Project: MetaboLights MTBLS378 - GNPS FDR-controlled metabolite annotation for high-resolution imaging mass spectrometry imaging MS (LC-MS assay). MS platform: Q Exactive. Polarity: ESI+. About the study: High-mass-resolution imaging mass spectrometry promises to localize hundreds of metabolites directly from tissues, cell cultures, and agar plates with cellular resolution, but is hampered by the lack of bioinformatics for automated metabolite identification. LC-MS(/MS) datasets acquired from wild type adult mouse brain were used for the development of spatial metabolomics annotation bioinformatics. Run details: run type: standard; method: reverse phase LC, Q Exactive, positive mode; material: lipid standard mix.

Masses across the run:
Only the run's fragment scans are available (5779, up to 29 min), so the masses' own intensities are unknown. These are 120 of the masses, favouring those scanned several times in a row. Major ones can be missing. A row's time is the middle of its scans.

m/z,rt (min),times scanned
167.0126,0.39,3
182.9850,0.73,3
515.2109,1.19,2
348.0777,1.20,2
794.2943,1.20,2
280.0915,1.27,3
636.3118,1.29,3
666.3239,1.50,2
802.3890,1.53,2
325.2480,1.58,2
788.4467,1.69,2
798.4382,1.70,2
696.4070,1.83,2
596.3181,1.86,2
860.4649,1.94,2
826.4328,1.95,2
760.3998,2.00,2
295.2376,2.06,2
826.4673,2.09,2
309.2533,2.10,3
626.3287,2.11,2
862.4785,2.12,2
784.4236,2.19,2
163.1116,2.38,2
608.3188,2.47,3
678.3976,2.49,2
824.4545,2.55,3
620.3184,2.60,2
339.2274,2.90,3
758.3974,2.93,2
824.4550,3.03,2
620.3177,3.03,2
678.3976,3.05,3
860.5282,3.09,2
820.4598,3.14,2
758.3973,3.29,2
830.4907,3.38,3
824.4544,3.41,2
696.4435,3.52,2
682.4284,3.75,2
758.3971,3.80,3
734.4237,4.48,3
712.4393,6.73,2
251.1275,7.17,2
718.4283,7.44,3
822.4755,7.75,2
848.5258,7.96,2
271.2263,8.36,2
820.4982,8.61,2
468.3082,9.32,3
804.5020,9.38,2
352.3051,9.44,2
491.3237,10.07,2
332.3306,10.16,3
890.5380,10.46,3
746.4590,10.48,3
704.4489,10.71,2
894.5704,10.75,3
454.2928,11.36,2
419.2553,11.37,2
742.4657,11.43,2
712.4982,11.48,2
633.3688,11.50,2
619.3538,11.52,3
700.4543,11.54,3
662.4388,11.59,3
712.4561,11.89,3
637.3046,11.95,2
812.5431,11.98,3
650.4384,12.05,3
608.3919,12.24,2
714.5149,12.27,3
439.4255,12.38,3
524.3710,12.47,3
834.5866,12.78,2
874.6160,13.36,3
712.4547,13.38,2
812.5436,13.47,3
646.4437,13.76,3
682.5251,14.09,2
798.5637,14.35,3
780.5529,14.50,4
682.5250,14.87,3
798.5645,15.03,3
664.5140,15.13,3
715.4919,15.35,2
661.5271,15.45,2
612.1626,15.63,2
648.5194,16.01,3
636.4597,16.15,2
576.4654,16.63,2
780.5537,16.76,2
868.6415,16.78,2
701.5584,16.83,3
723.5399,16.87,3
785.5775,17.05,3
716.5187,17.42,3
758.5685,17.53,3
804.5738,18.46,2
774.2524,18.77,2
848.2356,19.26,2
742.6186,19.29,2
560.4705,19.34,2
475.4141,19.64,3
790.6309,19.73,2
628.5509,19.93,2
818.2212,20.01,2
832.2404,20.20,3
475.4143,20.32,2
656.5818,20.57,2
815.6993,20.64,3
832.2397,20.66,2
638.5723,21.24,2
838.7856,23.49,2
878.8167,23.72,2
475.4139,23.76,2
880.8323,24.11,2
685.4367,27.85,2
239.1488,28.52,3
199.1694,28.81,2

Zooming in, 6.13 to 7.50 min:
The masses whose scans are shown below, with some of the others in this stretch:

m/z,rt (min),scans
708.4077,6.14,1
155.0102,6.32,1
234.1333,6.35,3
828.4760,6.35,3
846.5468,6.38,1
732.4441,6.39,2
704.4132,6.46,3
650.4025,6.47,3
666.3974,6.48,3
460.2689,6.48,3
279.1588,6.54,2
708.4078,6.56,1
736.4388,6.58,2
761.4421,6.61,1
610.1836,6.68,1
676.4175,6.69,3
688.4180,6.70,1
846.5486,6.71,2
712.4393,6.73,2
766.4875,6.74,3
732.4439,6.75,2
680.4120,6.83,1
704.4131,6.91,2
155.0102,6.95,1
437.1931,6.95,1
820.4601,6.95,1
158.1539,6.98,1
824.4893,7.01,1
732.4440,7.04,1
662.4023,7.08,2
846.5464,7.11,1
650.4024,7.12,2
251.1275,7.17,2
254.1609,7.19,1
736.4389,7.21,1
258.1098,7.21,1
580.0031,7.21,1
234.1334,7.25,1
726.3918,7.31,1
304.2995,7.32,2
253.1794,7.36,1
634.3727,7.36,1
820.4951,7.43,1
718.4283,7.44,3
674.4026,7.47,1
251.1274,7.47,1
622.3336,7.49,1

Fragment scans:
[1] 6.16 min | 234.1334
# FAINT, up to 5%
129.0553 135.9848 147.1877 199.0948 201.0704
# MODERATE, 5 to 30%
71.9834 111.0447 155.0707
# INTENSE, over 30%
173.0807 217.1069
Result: Composition C10H20NO5+; not identified further. This scan alone may not settle the call.

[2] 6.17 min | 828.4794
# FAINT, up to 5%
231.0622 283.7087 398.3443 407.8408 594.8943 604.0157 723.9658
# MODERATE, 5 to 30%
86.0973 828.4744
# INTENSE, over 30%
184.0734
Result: Tentative composition C46H71NO10P+.
Fragment ions: 86.0973 C5H12N+

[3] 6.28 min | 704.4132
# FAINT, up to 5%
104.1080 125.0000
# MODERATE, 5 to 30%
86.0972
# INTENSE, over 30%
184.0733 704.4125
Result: Tentative composition C35H63NO11P+.
Fragment ions: 86.0972 C5H12N+ | 704.4125 C35H63NO11P+ precursor

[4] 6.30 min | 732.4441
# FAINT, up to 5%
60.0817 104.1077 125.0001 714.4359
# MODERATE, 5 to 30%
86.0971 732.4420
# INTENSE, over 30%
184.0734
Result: Tentative composition C37H67NO11P+.
Fragment ions: 86.0971 C5H12N+ | 732.4420 C37H67NO11P+ precursor

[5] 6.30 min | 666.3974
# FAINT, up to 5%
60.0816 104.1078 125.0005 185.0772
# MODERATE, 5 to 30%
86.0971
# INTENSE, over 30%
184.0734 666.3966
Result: Likely the lipid PC 24:2;O3 (C32H60NO11P, [M+H]+).
Fragment ions: 86.0971 C5H12N+ | 666.3966 C32H61NO11P+ precursor

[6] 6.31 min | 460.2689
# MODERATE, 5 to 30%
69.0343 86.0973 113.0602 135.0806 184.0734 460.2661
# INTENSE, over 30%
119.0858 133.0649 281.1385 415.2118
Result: Tentative formulas, best first: C26H38NO6+ 0.86. Assuming C26H38NO6+: fragment formulas: 415.2118 C24H31O6+, 281.1385 C15H21O5+, 135.0806 C9H11O+, 133.0649 C9H9O+, 119.0858 C9H11+, 113.0602 C6H9O2+, 86.0973 C5H12N+, 69.0343 C4H5O+.

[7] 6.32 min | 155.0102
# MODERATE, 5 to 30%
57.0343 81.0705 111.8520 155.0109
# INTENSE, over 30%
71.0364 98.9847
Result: Composition C3H8O5P+; not identified further.
Fragment ions: 57.0343 C3H5O+ (loss of H3PO4) | 98.9847 H4O4P+ (loss of C3H4O) | 155.0109 C3H8O5P+ precursor

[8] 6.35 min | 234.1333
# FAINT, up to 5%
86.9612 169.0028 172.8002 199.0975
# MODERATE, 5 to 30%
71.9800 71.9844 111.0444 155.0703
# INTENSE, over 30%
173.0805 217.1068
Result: Composition C10H20NO5+; not identified further. This scan alone may not settle the call.

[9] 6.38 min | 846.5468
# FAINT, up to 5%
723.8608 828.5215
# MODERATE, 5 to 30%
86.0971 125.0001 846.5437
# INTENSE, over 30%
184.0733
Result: A weak lead: PC 36:4;O4, C44H80NO12P, [M+H]+.
Fragment ions: 86.0971 C5H12N+ | 846.5437 C44H81NO12P+ precursor

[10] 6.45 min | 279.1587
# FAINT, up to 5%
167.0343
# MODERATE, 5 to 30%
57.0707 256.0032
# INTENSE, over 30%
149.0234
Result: [M+H]+ of C16H22O4; a weak lead is Dibutyl phthalate, CCCCOC(=O)c1ccccc1C(=O)OCCCC or something close to it. Class: Benzene and substituted derivatives.
Fragment ions: 57.0707 C4H9+ | 149.0234 C8H5O3+

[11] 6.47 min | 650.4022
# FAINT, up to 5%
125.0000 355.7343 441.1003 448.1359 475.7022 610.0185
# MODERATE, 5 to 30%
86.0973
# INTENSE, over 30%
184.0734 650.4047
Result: Lipid PC 24:2;O2 (C32H61NO10P, [M]+); chains and positions are not fixed.
Fragment ions: 86.0973 C5H12N+ | 650.4047 C32H61NO10P+ precursor

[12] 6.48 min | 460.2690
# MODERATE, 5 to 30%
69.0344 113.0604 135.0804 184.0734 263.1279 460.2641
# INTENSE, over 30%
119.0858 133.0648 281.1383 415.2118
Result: Tentative composition C26H38NO6+.
Fragment ions: 69.0344 C4H5O+ | 113.0604 C6H9O2+ | 119.0858 C9H11+ | 133.0648 C9H9O+ | 135.0804 C9H11O+ | 263.1279 C15H19O4+ | 415.2118 C24H31O6+ (loss of C2H7N)

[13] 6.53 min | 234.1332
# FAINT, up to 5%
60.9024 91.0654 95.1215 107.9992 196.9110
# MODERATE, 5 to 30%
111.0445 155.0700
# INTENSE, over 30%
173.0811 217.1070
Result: [M+NH4]+ of C10H16O5; probably Lactone G (AA-DEG), O=C1CCCCC(=O)OCCOCCO1 or a near isomer.
Fragment ions: 111.0445 C6H7O2+ | 155.0700 C8H11O3+ | 173.0811 C8H13O4+ (loss of C2H7NO) | 217.1070 C10H17O5+ (loss of NH3)
Structure candidates for C10H16O5 [M+NH4]+, most likely first: Lactone G (AA-DEG), O=C1CCCCC(=O)OCCOCCO1 (0.42) | something else (0.58)

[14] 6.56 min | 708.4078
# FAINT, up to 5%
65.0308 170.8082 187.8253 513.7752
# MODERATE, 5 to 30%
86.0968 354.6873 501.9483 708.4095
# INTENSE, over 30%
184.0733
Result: Low-mass fragments fit 86.0968 C5H12N+. Tentative formulas, best first: C39H59NNaO9+ 0.12.

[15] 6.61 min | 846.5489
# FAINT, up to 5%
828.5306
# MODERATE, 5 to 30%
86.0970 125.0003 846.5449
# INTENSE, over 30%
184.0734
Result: Tentative composition C44H81NO12P+.
Fragment ions: 86.0970 C5H12N+ | 846.5449 C44H81NO12P+ precursor

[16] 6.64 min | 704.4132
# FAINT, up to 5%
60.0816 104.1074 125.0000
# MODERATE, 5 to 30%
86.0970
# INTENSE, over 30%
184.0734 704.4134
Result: Tentative composition C35H63NO11P+.
Fragment ions: 86.0970 C5H12N+ | 704.4134 C35H63NO11P+ precursor

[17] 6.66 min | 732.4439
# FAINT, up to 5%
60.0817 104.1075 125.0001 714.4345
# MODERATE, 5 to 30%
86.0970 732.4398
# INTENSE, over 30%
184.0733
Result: Tentative composition C37H67NO11P+.
Fragment ions: 86.0970 C5H12N+ | 732.4398 C37H67NO11P+ precursor

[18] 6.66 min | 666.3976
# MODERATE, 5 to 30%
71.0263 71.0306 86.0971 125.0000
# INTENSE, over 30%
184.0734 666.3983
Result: Likely the lipid PC 24:2;O3 (C32H60NO11P, [M+H]+).
Fragment ions: 86.0971 C5H12N+ | 666.3983 C32H61NO11P+ precursor

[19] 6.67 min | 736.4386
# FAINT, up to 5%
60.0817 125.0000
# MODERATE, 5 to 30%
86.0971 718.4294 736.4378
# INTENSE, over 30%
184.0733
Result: Tentative formulas, best first: C36H67NO12P+ 0.90. Top candidate: [M+H]+ of C36H66NO12P. Assuming C36H67NO12P+: assigned product ions: 718.4294 C36H65NO11P+, 86.0971 C5H12N+.

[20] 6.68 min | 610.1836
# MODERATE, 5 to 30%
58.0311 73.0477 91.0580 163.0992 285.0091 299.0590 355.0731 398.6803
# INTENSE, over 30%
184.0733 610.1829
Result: Reads as siloxane background ion. This scan alone may not settle the call.

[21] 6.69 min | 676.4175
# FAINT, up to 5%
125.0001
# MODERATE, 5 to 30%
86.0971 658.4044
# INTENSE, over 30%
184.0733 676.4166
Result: Likely the lipid PC 26:3;O2 (C34H62NO10P, [M+H]+).
Fragment ions: 86.0971 C5H12N+ | 676.4166 C34H63NO10P+ precursor

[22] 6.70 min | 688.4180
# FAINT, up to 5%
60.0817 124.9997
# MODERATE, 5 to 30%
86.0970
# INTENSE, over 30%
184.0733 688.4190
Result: Ion C35H63NO10P+, likely [M+H]+ of C35H62NO10P; structure open.
Fragment ions: 86.0970 C5H12N+ | 688.4190 C35H63NO10P+ precursor

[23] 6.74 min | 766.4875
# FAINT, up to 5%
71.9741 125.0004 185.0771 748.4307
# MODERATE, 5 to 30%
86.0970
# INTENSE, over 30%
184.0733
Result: Tentative composition C38H73NO12P+.
Fragment ions: 86.0970 C5H12N+
Structure candidates, most likely first: CCCCCCCCCCOC(=O)CCCC(=O)OCC(COP(=O)([O-])OCC[N+](C)(C)C)OC(=O)CCCC(=O)OCCCCCCCCCC as [M+H]+ (0.17) | CCCCCCCOC(=O)CCCCCCC(=O)OCC(COP(=O)(O)OCC[N+](C)(C)C)OC(=O)CCCCCCC(=O)OCCCCCCC as [M]+ (0.09) | something else (0.74)

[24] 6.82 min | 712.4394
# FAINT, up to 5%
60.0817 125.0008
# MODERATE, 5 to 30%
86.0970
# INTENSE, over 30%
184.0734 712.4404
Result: Low-mass fragments fit 86.0970 C5H12N+. Tentative formulas, best first: C34H67NO12P+ 0.65; C39H63NNaO9+ 0.13.

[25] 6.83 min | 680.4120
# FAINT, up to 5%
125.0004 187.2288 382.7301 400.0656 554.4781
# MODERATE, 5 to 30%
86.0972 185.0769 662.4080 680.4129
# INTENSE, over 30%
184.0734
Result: Tentative composition C33H63NO11P+.
Fragment ions: 86.0972 C5H12N+ | 662.4080 C33H61NO10P+ (loss of H2O) | 680.4129 C33H63NO11P+ precursor

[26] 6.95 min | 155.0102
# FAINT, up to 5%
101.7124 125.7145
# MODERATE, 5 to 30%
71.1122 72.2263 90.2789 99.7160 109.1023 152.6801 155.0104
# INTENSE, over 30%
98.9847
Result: Composition C3H8O5P+; not identified further.
Fragment ions: 98.9847 H4O4P+ (loss of C3H4O) | 155.0104 C3H8O5P+ precursor

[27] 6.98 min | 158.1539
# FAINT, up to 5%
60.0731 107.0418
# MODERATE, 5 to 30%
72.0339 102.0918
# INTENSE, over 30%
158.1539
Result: Ion C9H20NO+, likely [M+H]+ of C9H19NO; structure open.
Fragment ions: 102.0918 C5H12NO+ (loss of C4H8) | 158.1539 C9H20NO+ precursor

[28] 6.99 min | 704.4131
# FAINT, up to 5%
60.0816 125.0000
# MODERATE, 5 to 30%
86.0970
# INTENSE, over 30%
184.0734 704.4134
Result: Tentative composition C35H63NO11P+.
Fragment ions: 86.0970 C5H12N+ | 704.4134 C35H63NO11P+ precursor

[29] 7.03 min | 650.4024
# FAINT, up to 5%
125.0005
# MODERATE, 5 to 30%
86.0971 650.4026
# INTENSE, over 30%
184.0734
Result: Lipid PC 24:2;O2 (C32H61NO10P, [M]+); chains and positions are not fixed.
Fragment ions: 86.0971 C5H12N+ | 650.4026 C32H61NO10P+ precursor

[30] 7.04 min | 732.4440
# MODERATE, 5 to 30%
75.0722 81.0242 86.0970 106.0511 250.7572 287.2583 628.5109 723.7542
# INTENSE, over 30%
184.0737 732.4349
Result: Low-mass fragments fit 86.0970 C5H12N+. Tentative formulas, best first: C42H63NNaO8+ 0.12.

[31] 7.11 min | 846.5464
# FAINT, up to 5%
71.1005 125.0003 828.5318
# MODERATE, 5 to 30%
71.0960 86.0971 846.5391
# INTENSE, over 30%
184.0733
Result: A weak lead: PC 36:4;O4, C44H80NO12P, [M+H]+.
Fragment ions: 86.0971 C5H12N+

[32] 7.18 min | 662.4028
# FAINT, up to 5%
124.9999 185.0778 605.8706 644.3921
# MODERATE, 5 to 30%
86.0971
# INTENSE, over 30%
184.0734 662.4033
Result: Ion C33H61NO10P+, likely [M+H]+ of C33H60NO10P; structure open. Class: Glycerophospholipids.
Fragment ions: 86.0971 C5H12N+ | 662.4033 C33H61NO10P+ precursor

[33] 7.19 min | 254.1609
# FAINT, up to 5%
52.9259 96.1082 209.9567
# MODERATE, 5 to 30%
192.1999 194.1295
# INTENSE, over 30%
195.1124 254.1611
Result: Tentative composition C11H20N5O2+.
Fragment ions: 194.1295 C10H16N3O+ (loss of CH4N2O) | 195.1124 C8H13N5O+• | 254.1611 C11H20N5O2+ precursor
Structure candidates for C11H19N5O2 [M+H]+, most likely first: Verpacamide A, NC(N)=NCCCC1NC(=O)C2CCCN2C1=O (0.42) | something else (0.58)

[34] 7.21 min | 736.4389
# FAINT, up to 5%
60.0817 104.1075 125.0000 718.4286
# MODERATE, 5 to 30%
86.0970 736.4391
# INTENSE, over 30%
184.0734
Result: Tentative composition C36H67NO12P+. Another ion of the same compound would help confirm this.
Fragment ions: 86.0970 C5H12N+ | 736.4391 C36H67NO12P+ precursor

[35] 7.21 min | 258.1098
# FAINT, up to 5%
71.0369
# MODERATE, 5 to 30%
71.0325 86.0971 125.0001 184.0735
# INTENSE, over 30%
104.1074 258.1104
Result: Composition C8H21NO6P+; not identified further. Class: Glycerophospholipids.
Fragment ions: 86.0971 C5H12N+ | 104.1074 C5H14NO+ | 258.1104 C8H21NO6P+ precursor

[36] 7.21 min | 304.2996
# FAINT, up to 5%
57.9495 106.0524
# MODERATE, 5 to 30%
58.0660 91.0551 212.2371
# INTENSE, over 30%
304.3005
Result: Composition C21H38N+; not identified further. Class: Benzene and substituted derivatives.
Fragment ions: 58.0660 C3H8N+ | 91.0551 C7H7+ | 304.3005 C21H38N+ precursor

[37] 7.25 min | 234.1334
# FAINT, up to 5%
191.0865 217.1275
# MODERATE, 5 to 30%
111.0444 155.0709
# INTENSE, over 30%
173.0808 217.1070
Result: Lactone G (AA-DEG), O=C1CCCCC(=O)OCCOCCO1 or a close isomer (C10H16O5, [M+NH4]+).
Fragment ions: 111.0444 C6H7O2+ | 155.0709 C8H11O3+ | 173.0808 C8H13O4+ (loss of C2H7NO) | 217.1070 C10H17O5+ (loss of NH3)
Structure candidates for C10H16O5 [M+NH4]+, most likely first: Lactone G (AA-DEG), O=C1CCCCC(=O)OCCOCCO1 (0.45) | something else (0.55)

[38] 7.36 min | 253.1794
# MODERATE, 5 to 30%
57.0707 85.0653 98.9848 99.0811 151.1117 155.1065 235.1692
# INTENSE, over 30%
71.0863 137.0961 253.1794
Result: Composition C15H25O3+; not identified further.
Fragment ions: 57.0707 C4H9+ | 71.0863 C5H11+ | 85.0653 C5H9O+ | 99.0811 C6H11O+ | 137.0961 C9H13O+ | 151.1117 C10H15O+ | 155.1065 C9H15O2+ (loss of C6H10O) | 253.1794 C15H25O3+ precursor

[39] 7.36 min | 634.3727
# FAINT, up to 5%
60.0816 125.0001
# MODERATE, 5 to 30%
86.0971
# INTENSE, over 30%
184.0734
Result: Composition C31H57NO10P+; not identified further.
Fragment ions: 86.0971 C5H12N+

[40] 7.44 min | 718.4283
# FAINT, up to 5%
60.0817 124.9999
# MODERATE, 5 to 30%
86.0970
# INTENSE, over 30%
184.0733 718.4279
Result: Likely the lipid PC 28:4;O3 (C36H64NO11P, [M+H]+).
Fragment ions: 86.0970 C5H12N+ | 718.4279 C36H65NO11P+ precursor

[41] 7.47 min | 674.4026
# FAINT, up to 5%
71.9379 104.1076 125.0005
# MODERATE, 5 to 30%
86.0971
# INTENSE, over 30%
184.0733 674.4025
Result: Ion C34H61NO10P+, likely [M+H]+ of C34H60NO10P; structure open. Class: Glycerophospholipids.
Fragment ions: 86.0971 C5H12N+ | 674.4025 C34H61NO10P+ precursor

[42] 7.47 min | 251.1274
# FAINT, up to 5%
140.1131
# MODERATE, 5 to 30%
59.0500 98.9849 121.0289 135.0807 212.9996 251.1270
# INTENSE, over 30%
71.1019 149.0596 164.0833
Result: Ion C14H19O4+, likely [M+H]+ of C14H18O4; structure open.
Fragment ions: 59.0500 C3H7O+ | 121.0289 C7H5O2+ | 135.0807 C9H11O+ | 149.0596 C9H9O2+ | 164.0833 C10H12O2+• | 251.1270 C14H19O4+ precursor

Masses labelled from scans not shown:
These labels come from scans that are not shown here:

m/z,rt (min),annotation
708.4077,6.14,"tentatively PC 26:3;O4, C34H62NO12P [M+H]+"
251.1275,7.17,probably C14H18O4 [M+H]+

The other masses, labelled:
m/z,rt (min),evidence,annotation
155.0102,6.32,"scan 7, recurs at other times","C3H8O5P+ (perhaps background, or a peak's tail)"
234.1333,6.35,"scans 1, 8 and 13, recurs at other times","likely Lactone G (AA-DEG) or an isomer, C10H16O5 [M+NH4]+, usually a lab contaminant (perhaps background, or a peak's tail)"
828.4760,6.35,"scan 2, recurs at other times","tentatively C46H71NO10P+ (perhaps background, or a peak's tail)"
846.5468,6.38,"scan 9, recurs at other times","tentatively PC 36:4;O4, C44H80NO12P [M+H]+ (perhaps background, or a peak's tail)"
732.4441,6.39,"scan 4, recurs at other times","tentatively C37H67NO11P+ (perhaps background, or a peak's tail)"
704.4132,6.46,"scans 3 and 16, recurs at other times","tentatively C35H63NO11P+ (perhaps background, or a peak's tail)"
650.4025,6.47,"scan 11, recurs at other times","PC 24:2;O2, C32H61NO10P [M]+ (perhaps background, or a peak's tail)"
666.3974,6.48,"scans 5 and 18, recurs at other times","likely PC 24:2;O3, C32H60NO11P [M+H]+ (perhaps background, or a peak's tail)"
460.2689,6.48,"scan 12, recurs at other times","tentatively C26H38NO6+ (perhaps background, or a peak's tail)"
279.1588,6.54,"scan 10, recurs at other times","tentatively Dibutyl phthalate or an isomer, C16H22O4 [M+H]+, usually a lab contaminant (perhaps background, or a peak's tail)"
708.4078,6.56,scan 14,not assigned
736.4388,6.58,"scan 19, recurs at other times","not assigned (perhaps background, or a peak's tail)"
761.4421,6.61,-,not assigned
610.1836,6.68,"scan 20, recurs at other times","probably a siloxane background ion (perhaps background, or a peak's tail)"
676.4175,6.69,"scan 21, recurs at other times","likely PC 26:3;O2, C34H62NO10P [M+H]+ (perhaps background, or a peak's tail)"
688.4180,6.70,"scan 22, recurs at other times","probably C35H62NO10P [M+H]+ (perhaps background, or a peak's tail)"
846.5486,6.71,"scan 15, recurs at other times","tentatively C44H81NO12P+ (perhaps background, or a peak's tail)"
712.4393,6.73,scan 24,not assigned
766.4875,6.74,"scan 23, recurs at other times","tentatively C38H73NO12P+ (perhaps background, or a peak's tail)"
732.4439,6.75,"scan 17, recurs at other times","tentatively C37H67NO11P+ (perhaps background, or a peak's tail)"
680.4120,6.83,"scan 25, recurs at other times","tentatively C33H63NO11P+ (perhaps background, or a peak's tail)"
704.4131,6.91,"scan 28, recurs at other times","tentatively C35H63NO11P+ (perhaps background, or a peak's tail)"
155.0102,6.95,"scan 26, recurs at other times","C3H8O5P+ (perhaps background, or a peak's tail)"
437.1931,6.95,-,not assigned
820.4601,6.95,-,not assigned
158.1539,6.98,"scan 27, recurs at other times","probably C9H19NO [M+H]+ (perhaps background, or a peak's tail)"
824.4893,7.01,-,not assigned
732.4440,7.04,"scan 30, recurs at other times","not assigned (perhaps background, or a peak's tail)"
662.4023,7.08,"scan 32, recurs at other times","probably C33H60NO10P [M+H]+ (perhaps background, or a peak's tail)"
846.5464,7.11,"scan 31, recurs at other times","tentatively PC 36:4;O4, C44H80NO12P [M+H]+ (perhaps background, or a peak's tail)"
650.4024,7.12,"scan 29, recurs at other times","PC 24:2;O2, C32H61NO10P [M]+ (perhaps background, or a peak's tail)"
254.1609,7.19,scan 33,tentatively C11H20N5O2+
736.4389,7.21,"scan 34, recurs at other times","tentatively C36H67NO12P+ (perhaps background, or a peak's tail)"
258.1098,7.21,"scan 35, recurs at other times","C8H21NO6P+ (perhaps background, or a peak's tail)"
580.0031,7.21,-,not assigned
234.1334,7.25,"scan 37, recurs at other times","Lactone G (AA-DEG) or an isomer, C10H16O5 [M+NH4]+, usually a lab contaminant (perhaps background, or a peak's tail)"
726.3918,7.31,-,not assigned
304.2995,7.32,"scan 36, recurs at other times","C21H38N+ (perhaps background, or a peak's tail)"
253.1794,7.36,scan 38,C15H25O3+
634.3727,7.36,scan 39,C31H57NO10P+
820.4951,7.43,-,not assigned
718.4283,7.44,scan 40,"likely PC 28:4;O3, C36H64NO11P [M+H]+"
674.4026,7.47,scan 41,probably C34H60NO10P [M+H]+
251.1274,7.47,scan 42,probably C14H18O4 [M+H]+
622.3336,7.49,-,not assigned